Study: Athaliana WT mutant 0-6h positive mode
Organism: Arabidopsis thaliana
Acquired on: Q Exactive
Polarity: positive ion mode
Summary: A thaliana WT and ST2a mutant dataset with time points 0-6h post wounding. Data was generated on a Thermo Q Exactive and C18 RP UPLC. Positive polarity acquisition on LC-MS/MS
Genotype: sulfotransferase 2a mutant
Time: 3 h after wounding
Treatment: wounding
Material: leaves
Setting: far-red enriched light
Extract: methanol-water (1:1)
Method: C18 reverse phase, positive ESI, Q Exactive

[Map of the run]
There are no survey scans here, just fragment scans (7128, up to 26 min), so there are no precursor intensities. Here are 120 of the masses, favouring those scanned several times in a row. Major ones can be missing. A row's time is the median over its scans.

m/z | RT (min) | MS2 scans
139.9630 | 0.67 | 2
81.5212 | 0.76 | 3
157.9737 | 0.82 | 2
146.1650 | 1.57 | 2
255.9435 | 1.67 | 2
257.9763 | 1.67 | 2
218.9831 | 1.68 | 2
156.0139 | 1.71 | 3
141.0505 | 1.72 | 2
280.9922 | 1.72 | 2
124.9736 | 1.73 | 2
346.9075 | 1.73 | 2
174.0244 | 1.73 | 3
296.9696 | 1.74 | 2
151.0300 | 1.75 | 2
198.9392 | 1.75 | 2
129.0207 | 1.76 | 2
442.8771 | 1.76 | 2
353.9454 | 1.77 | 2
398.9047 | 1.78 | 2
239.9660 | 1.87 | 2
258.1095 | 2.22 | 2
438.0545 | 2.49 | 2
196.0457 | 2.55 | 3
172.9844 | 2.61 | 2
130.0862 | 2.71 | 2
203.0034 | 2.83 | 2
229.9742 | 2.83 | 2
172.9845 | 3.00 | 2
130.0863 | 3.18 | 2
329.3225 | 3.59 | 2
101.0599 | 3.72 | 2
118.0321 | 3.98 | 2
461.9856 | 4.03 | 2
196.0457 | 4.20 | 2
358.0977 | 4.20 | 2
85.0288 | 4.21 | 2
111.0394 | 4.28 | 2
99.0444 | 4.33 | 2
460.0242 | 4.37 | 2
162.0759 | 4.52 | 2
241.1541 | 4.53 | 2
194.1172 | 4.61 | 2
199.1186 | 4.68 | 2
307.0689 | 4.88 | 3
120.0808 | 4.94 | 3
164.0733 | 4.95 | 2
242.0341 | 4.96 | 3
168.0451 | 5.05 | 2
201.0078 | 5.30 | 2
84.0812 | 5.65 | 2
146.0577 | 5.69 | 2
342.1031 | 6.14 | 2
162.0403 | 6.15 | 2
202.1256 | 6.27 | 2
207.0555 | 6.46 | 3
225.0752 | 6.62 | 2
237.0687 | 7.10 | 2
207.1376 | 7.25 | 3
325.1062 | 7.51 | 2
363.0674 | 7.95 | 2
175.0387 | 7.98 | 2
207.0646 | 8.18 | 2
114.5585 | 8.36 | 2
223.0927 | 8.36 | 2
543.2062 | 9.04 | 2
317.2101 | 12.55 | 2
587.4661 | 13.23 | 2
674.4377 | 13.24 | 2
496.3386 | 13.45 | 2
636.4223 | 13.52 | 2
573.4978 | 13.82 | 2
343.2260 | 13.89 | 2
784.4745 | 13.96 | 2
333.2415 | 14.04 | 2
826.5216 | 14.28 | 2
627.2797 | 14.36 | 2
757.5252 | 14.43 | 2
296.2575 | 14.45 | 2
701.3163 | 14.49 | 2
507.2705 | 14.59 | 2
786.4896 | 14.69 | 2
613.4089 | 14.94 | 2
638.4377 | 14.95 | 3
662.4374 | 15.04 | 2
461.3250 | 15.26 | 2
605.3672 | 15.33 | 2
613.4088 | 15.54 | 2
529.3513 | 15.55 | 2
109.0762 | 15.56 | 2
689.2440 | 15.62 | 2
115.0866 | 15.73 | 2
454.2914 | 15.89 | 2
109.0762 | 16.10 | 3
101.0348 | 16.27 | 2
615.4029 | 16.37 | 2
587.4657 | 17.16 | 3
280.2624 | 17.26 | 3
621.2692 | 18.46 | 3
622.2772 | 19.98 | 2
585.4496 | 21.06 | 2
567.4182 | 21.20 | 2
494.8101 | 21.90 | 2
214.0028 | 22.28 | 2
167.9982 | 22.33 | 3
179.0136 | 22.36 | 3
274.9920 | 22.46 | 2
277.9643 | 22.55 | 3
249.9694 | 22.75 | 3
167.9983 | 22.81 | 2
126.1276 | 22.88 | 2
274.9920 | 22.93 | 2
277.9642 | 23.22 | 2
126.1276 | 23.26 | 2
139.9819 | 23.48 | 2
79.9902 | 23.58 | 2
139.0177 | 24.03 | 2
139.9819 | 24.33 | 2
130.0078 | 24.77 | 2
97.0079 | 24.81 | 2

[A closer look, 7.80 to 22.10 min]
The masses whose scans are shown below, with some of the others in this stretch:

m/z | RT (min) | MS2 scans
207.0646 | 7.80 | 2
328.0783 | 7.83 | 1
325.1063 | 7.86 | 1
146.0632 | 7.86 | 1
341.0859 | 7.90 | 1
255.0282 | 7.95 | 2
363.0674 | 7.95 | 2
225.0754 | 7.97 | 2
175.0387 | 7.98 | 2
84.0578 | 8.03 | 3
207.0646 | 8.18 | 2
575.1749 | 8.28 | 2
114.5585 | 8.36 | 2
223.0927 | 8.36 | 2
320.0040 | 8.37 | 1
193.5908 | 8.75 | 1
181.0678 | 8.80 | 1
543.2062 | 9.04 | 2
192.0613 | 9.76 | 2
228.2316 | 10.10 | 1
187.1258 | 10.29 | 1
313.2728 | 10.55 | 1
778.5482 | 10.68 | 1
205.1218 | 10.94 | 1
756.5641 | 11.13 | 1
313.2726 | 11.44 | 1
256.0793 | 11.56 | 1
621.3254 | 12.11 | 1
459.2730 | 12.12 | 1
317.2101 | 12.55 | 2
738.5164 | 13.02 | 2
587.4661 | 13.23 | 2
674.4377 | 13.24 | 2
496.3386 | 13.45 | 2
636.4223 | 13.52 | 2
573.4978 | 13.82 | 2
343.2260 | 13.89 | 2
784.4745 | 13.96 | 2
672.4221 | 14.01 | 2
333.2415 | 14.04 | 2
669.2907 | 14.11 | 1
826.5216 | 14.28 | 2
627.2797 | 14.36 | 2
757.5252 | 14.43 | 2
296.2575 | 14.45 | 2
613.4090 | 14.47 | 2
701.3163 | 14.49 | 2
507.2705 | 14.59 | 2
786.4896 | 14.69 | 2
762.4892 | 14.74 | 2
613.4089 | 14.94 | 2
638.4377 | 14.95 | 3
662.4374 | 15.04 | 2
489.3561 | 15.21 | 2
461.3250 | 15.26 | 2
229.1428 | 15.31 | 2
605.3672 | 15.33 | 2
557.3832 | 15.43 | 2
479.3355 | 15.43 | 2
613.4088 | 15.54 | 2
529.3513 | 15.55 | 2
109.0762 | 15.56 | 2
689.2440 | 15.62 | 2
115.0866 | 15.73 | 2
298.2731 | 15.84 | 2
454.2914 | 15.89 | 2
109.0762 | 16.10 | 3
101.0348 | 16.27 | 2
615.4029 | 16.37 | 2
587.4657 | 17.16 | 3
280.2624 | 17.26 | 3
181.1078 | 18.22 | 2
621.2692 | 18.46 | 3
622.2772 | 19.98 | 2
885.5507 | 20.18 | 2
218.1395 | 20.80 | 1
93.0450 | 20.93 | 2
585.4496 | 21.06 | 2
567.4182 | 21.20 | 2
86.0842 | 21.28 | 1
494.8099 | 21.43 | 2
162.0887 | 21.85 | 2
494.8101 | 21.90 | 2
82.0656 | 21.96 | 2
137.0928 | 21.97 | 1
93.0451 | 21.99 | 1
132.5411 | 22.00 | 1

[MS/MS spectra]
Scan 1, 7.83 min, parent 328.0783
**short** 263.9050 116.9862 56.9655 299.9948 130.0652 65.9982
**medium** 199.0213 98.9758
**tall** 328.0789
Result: Best ion formula, uncertain: C15H15NNaO6+. Another ion of the same compound would help confirm this.

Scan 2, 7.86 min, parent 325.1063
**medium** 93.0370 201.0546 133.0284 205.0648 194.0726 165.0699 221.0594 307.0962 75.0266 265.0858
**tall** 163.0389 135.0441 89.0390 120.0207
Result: Composition C19H17O5+; not identified further. Confidence 0.99.
Peak formulas, by exact mass: 89.0390 C7H5+; 120.0207 C7H4O2+•; 133.0284 C8H5O2+; 135.0441 C8H7O2+; 163.0389 C9H7O3+; 165.0699 C13H9+; 194.0726 C14H10O+•; 201.0546 C12H9O3+; 205.0648 C15H9O+; 265.0858 C17H13O3+; 307.0962 C19H15O4+

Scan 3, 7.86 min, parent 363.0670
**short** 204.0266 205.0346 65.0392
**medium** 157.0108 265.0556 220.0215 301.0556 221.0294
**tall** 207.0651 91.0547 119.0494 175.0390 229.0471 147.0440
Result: Tentatively Sinapoyl malate, COc1cc(C=CC(=O)OC(CC(=O)O)C(=O)O)cc(OC)c1O (C15H16O9, [M+Na]+). Confidence 0.69.
Peak formulas, by exact mass: 65.0392 C5H5+; 91.0547 C7H7+; 119.0494 C8H7O+; 147.0440 C9H7O2+; 157.0108 C4H6NaO5+; 175.0390 C10H7O3+; 205.0346 C7H9O7+; 207.0651 C11H11O4+; 220.0215 C7H8O8+•; 221.0294 C7H9O8+; 229.0471 C11H10NaO4+; 265.0556 C9H13O9+; 301.0556 C12H13O9+
Ranked candidates for C15H16O9 [M+Na]+: Sinapoyl malate, COc1cc(C=CC(=O)OC(CC(=O)O)C(=O)O)cc(OC)c1O: 69%; something else: 31%

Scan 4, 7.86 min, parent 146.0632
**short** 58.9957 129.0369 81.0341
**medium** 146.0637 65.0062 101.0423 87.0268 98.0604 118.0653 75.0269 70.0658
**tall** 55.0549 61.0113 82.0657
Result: Composition C6H12NOS+; not identified further. Confidence 1.00. Likely class: Sulfoxides.
Peak formulas, by exact mass: 55.0549 C4H7+; 58.9957 C2H3S+; 61.0113 C2H5S+; 65.0062 CH5OS+; 70.0658 C4H8N+; 75.0269 C3H7S+; 81.0341 C5H5O+; 82.0657 C5H8N+; 87.0268 C4H7S+; 98.0604 C5H8NO+; 101.0423 C5H9S+; 129.0369 C6H9OS+; 146.0637 precursor

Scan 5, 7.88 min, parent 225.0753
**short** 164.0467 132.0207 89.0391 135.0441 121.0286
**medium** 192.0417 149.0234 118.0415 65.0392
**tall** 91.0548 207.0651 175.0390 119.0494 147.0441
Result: Level 2: Sinapic acid | C11H12O5 | [M+H]+ | COc1cc(C=CC(=O)O)cc(OC)c1O.
Peak formulas, by exact mass: 65.0392 C5H5+; 89.0391 C7H5+; 91.0548 C7H7+ benzyl/tropylium; 118.0415 C8H6O+•; 119.0494 C8H7O+; 121.0286 C7H5O2+; 135.0441 C8H7O2+; 147.0441 C9H7O2+ coumaroyl acylium; 149.0234 C8H5O3+; 175.0390 C10H7O3+; 192.0417 C10H8O4+•; 207.0651 C11H11O4+

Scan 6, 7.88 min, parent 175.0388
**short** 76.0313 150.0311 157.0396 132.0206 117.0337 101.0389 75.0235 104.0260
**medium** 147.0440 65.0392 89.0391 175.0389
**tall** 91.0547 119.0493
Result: Composition C10H7O3+; not identified further. Possibly formed in the source. Confidence 1.00.
Peak formulas, by exact mass: 89.0391 C7H5+; 91.0547 C7H7+; 119.0493 C8H7O+; 147.0440 C9H7O2+; 175.0389 precursor

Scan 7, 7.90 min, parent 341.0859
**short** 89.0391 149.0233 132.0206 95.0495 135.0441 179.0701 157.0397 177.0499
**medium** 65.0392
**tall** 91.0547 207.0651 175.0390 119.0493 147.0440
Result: Elutes with scan 3, and the two masses fit one molecule, C15H16O9, as [M+Na]+ there and [M+H]+ here. [M+H]+, C15H16O9, C(=O)(C=Cc1cc(OC)c(O)c(OC)c1)OC(CC(=O)O)C(=O)O, Sinapoyl malate [level 2].
Peak formulas, by exact mass: 65.0392 C5H5+; 89.0391 C7H5+; 91.0547 C7H7+ benzyl/tropylium; 119.0493 C8H7O+; 135.0441 C8H7O2+; 147.0440 C9H7O2+ coumaroyl acylium; 149.0233 C8H5O3+; 175.0390 C10H7O3+; 179.0701 C10H11O3+; 207.0651 C11H11O4+

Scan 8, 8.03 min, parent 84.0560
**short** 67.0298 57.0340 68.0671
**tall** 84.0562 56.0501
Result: Likely formula C3H5N3 ([M+H]+, ion C3H6N3+).

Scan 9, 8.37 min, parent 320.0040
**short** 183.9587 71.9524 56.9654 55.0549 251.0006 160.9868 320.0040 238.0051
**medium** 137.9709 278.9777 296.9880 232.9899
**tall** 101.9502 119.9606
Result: Reads as inorganic or metal-containing ion. Confidence 0.80.

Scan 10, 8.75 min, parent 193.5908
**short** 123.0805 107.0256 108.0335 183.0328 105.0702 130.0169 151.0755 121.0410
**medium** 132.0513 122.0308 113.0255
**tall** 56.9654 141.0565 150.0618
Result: No formula scored well. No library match.

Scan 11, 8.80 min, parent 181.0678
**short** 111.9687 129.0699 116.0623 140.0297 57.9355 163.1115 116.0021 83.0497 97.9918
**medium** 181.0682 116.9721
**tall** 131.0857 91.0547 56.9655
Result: Small ions: 131.0857 C10H11+, 91.0547 C7H7+. Possible markers: 91.0547 (benzyl or tropylium). No formula scored well. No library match.

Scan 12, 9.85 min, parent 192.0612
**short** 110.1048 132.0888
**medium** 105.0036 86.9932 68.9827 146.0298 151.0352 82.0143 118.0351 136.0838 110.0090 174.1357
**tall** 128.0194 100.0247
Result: No formula scored well. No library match.

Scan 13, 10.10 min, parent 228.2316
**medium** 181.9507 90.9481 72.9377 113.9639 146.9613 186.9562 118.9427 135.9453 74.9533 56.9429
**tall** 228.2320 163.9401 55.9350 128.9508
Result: Best ion formula, uncertain: C14H30NO+. This spectrum alone may not be enough to confirm it. Much of the strong signal is not assigned to this ion.

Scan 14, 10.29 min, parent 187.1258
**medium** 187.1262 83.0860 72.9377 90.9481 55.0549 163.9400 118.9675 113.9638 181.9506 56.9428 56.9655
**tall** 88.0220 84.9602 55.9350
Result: Best ion formula, uncertain: C9H19N2S+. This spectrum alone may not be enough to confirm it. Much of the strong signal is not assigned to this ion.

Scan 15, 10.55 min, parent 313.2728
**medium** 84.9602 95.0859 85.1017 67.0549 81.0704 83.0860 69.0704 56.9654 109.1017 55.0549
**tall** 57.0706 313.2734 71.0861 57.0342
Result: Probably MG 16:0, C19H38O4, as [M+H-H2O]+. Confidence 0.81.
Peak formulas, by exact mass: 55.0549 C4H7+; 57.0342 C3H5O+; 57.0706 C4H9+; 67.0549 C5H7+; 69.0704 C5H9+; 71.0861 C5H11+; 81.0704 C6H9+; 83.0860 C6H11+; 85.1017 C6H13+; 95.0859 C7H11+; 109.1017 C8H13+; 313.2734 precursor

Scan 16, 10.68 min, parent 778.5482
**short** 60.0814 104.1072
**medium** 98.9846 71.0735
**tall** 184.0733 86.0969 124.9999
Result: Small ions: 86.0969 C5H12N+, 60.0814 C3H10N+. No formula scored well. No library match.

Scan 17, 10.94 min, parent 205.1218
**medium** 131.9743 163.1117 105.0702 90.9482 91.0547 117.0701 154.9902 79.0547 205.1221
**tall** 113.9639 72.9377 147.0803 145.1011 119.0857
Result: Composition C13H17O2+; not identified further. Confidence 0.98.
Peak formulas, by exact mass: 79.0547 C6H7+; 91.0547 C7H7+; 105.0702 C8H9+; 117.0701 C9H9+; 119.0857 C9H11+; 145.1011 C11H13+; 147.0803 C10H11O+; 163.1117 C11H15O+; 205.1221 precursor

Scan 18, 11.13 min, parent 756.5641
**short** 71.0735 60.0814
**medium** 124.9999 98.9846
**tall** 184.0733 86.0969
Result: Small ions: 86.0969 C5H12N+, 60.0814 C3H10N+. No formula scored well. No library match.

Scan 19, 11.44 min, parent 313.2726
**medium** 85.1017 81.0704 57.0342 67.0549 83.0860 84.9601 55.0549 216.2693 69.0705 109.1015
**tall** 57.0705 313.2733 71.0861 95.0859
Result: Probably MG 16:0, C19H38O4, as [M+H-H2O]+. Confidence 0.81.
Peak formulas, by exact mass: 55.0549 C4H7+; 57.0342 C3H5O+; 57.0705 C4H9+; 67.0549 C5H7+; 69.0705 C5H9+; 71.0861 C5H11+; 81.0704 C6H9+; 83.0860 C6H11+; 85.1017 C6H13+; 95.0859 C7H11+; 109.1015 C8H13+; 313.2733 precursor

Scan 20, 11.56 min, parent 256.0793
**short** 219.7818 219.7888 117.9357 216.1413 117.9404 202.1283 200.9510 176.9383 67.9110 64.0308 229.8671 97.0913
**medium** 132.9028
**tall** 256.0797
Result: Composition C10H19NNaOS2+; not identified further. Another ion of the same compound would help confirm this.

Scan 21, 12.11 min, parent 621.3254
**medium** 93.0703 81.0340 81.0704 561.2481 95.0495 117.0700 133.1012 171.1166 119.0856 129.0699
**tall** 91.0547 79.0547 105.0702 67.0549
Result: Best ion formula, uncertain: C33H49O11+. Confidence 0.56.
Peak formulas, by exact mass: 67.0549 C5H7+; 79.0547 C6H7+; 81.0340 C5H5O+; 81.0704 C6H9+; 91.0547 C7H7+; 93.0703 C7H9+; 95.0495 C6H7O+; 105.0702 C8H9+; 117.0700 C9H9+; 119.0856 C9H11+; 129.0699 C10H9+; 133.1012 C10H13+; 171.1166 C13H15+

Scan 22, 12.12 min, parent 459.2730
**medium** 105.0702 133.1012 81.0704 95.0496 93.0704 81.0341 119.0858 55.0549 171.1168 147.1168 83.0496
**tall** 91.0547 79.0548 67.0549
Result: Best ion formula, uncertain: C27H39O6+. Confidence 0.80.
Peak formulas, by exact mass: 55.0549 C4H7+; 67.0549 C5H7+; 79.0548 C6H7+; 81.0341 C5H5O+; 81.0704 C6H9+; 83.0496 C5H7O+; 91.0547 C7H7+; 93.0704 C7H9+; 95.0496 C6H7O+; 105.0702 C8H9+; 119.0858 C9H11+; 133.1012 C10H13+; 147.1168 C11H15+; 171.1168 C13H15+

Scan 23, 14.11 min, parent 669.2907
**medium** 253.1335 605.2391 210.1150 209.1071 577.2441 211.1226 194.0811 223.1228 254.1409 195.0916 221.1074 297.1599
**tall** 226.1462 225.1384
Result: Likely formula C37H40N4O8 ([M+H]+, ion C37H41N4O8+). Confidence 0.80. Likely class: Tetrapyrroles and derivatives.
Peak formulas, by exact mass: 194.0811 C10H12NO3+; 195.0916 C13H11N2+; 209.1071 C14H13N2+; 210.1150 C14H14N2+•; 221.1074 C15H13N2+; 223.1228 C15H15N2+; 225.1384 C15H17N2+; 226.1462 C15H18N2+•; 253.1335 C16H17N2O+; 297.1599 C18H21N2O2+; 605.2391 C35H33N4O6+

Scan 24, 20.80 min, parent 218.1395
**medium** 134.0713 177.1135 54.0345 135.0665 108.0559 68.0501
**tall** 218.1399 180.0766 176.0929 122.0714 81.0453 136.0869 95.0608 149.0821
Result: Composition C11H16N5+; not identified further. Another ion of the same compound would help confirm this. Confidence 0.98.
Peak formulas, by exact mass: 54.0345 C3H4N+; 68.0501 C4H6N+; 81.0453 C4H5N2+; 95.0608 C5H7N2+; 108.0559 C5H6N3+; 122.0714 C6H8N3+; 134.0713 C7H8N3+; 135.0665 C6H7N4+; 136.0869 C7H10N3+; 149.0821 C7H9N4+; 176.0929 C8H10N5+; 218.1399 precursor

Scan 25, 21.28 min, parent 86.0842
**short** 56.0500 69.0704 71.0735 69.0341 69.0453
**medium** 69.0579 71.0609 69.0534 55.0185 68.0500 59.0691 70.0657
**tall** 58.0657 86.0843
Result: Mass differences fit NH3 to 69.0579. Small ions: 71.0609 C3H7N2+, 70.0657 C4H8N+, 58.0657 C3H8N+, 56.0500 C3H6N+. No formula scored well. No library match.

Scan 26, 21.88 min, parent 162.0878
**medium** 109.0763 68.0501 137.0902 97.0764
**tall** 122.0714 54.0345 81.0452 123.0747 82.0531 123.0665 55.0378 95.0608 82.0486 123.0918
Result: Small ions: 109.0763 C6H9N2+, 97.0764 C5H9N2+, 95.0608 C5H7N2+, 68.0501 C4H6N+, 54.0345 C3H4N+. No formula scored well. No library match.

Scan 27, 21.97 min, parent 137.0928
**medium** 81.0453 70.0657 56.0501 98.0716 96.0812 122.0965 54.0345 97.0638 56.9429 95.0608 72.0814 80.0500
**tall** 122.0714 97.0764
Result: Small ions: 72.0814 C4H10N+, 70.0657 C4H8N+. Possible markers: 70.0657 (proline immonium). No formula scored well. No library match.

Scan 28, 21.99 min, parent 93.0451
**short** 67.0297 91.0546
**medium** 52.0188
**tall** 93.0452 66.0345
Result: Likely formula C5H4N2 ([M+H]+, ion C5H5N2+). Confidence 0.85.
Peak formulas, by exact mass: 52.0188 C3H2N+; 66.0345 C4H4N+; 67.0297 C3H3N2+; 93.0452 precursor

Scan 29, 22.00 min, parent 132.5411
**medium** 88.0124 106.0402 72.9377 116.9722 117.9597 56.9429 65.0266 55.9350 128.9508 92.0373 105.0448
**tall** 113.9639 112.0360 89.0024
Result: No formula scored well. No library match.

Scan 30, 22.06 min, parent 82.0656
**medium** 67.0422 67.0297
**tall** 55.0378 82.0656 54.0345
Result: Likely formula C5H7N ([M+H]+, ion C5H8N+).

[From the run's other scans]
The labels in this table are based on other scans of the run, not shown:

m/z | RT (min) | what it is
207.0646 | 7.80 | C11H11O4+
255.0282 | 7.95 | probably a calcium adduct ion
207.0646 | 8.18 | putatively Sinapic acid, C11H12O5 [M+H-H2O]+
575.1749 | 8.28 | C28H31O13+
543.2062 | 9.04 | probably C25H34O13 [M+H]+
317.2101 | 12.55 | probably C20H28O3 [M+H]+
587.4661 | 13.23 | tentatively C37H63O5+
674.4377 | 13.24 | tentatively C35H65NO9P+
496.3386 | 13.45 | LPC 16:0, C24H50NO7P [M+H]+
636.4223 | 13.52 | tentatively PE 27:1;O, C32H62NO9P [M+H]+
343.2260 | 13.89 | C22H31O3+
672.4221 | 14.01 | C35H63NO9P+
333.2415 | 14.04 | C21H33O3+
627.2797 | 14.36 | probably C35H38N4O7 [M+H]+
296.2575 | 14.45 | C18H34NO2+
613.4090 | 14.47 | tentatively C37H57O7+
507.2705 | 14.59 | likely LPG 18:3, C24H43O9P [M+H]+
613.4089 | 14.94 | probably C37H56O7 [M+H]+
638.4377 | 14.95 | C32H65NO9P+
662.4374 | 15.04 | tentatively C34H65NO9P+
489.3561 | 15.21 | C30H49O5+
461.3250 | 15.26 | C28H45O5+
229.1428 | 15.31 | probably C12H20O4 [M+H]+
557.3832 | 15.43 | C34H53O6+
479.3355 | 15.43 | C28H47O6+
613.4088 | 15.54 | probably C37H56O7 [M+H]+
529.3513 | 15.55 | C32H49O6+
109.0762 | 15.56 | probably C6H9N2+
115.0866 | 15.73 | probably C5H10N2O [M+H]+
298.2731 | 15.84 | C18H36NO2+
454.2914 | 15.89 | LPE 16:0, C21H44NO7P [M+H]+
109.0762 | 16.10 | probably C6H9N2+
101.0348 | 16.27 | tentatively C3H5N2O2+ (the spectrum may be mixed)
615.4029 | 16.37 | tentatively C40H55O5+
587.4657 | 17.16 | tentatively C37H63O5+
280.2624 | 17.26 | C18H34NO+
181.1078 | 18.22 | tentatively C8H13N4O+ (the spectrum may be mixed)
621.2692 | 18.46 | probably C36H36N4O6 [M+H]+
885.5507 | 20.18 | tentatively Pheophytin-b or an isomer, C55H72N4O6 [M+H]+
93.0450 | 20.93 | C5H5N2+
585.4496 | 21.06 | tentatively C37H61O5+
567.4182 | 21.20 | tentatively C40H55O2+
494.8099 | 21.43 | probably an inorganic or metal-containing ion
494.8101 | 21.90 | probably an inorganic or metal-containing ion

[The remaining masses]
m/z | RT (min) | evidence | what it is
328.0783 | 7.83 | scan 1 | tentatively C15H15NNaO6+
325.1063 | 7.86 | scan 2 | C19H17O5+
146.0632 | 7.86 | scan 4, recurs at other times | C6H12NOS+ (perhaps background, or a peak's tail)
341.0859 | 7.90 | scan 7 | putatively Sinapoyl malate, C15H16O9 [M+H]+
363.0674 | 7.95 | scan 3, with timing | probably [M+Na]+ of the molecule that gives 341.0859 (putatively Sinapoyl malate)
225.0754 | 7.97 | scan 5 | putatively Sinapic acid, C11H12O5 [M+H]+
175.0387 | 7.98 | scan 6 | C10H7O3+
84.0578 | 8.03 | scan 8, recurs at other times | probably C3H5N3 [M+H]+ (perhaps background, or a peak's tail)
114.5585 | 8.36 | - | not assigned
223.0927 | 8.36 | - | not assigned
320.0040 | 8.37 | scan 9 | probably an inorganic or metal-containing ion
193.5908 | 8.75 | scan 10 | not assigned
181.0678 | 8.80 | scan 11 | not assigned
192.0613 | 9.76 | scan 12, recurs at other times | not assigned (perhaps background, or a peak's tail)
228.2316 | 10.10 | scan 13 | tentatively C14H30NO+ (the spectrum may be mixed)
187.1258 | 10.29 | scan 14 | tentatively C9H19N2S+ (the spectrum may be mixed)
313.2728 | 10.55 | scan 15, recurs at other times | likely MG 16:0, C19H38O4 [M+H-H2O]+ (perhaps background, or a peak's tail)
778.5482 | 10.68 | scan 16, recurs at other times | not assigned (perhaps background, or a peak's tail)
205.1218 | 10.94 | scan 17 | C13H17O2+
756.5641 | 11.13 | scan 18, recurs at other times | not assigned (perhaps background, or a peak's tail)
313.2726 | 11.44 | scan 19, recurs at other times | likely MG 16:0, C19H38O4 [M+H-H2O]+ (perhaps background, or a peak's tail)
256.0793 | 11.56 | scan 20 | probably C10H19NNaOS2+
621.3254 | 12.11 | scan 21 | tentatively C33H49O11+
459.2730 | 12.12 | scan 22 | tentatively C27H39O6+
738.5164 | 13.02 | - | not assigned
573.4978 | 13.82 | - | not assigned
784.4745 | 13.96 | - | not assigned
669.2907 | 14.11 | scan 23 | probably C37H40N4O8 [M+H]+
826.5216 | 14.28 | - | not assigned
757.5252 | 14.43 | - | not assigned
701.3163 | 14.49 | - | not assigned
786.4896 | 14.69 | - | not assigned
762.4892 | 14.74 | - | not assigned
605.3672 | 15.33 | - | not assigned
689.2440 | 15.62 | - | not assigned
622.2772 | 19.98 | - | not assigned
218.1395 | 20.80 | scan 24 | probably C11H16N5+
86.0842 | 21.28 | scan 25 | not assigned
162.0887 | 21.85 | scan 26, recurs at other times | not assigned (perhaps background, or a peak's tail)
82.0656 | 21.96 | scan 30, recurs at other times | probably C5H7N [M+H]+ (perhaps background, or a peak's tail)
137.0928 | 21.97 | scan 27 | not assigned
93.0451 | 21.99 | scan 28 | probably C5H4N2 [M+H]+
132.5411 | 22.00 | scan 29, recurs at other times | not assigned (perhaps background, or a peak's tail)

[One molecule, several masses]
- At 7.90 min, 2 masses probably come from one molecule, putatively Sinapoyl malate (C15H16O9): 341.0859 [M+H]+ and 363.0674 [M+Na]+.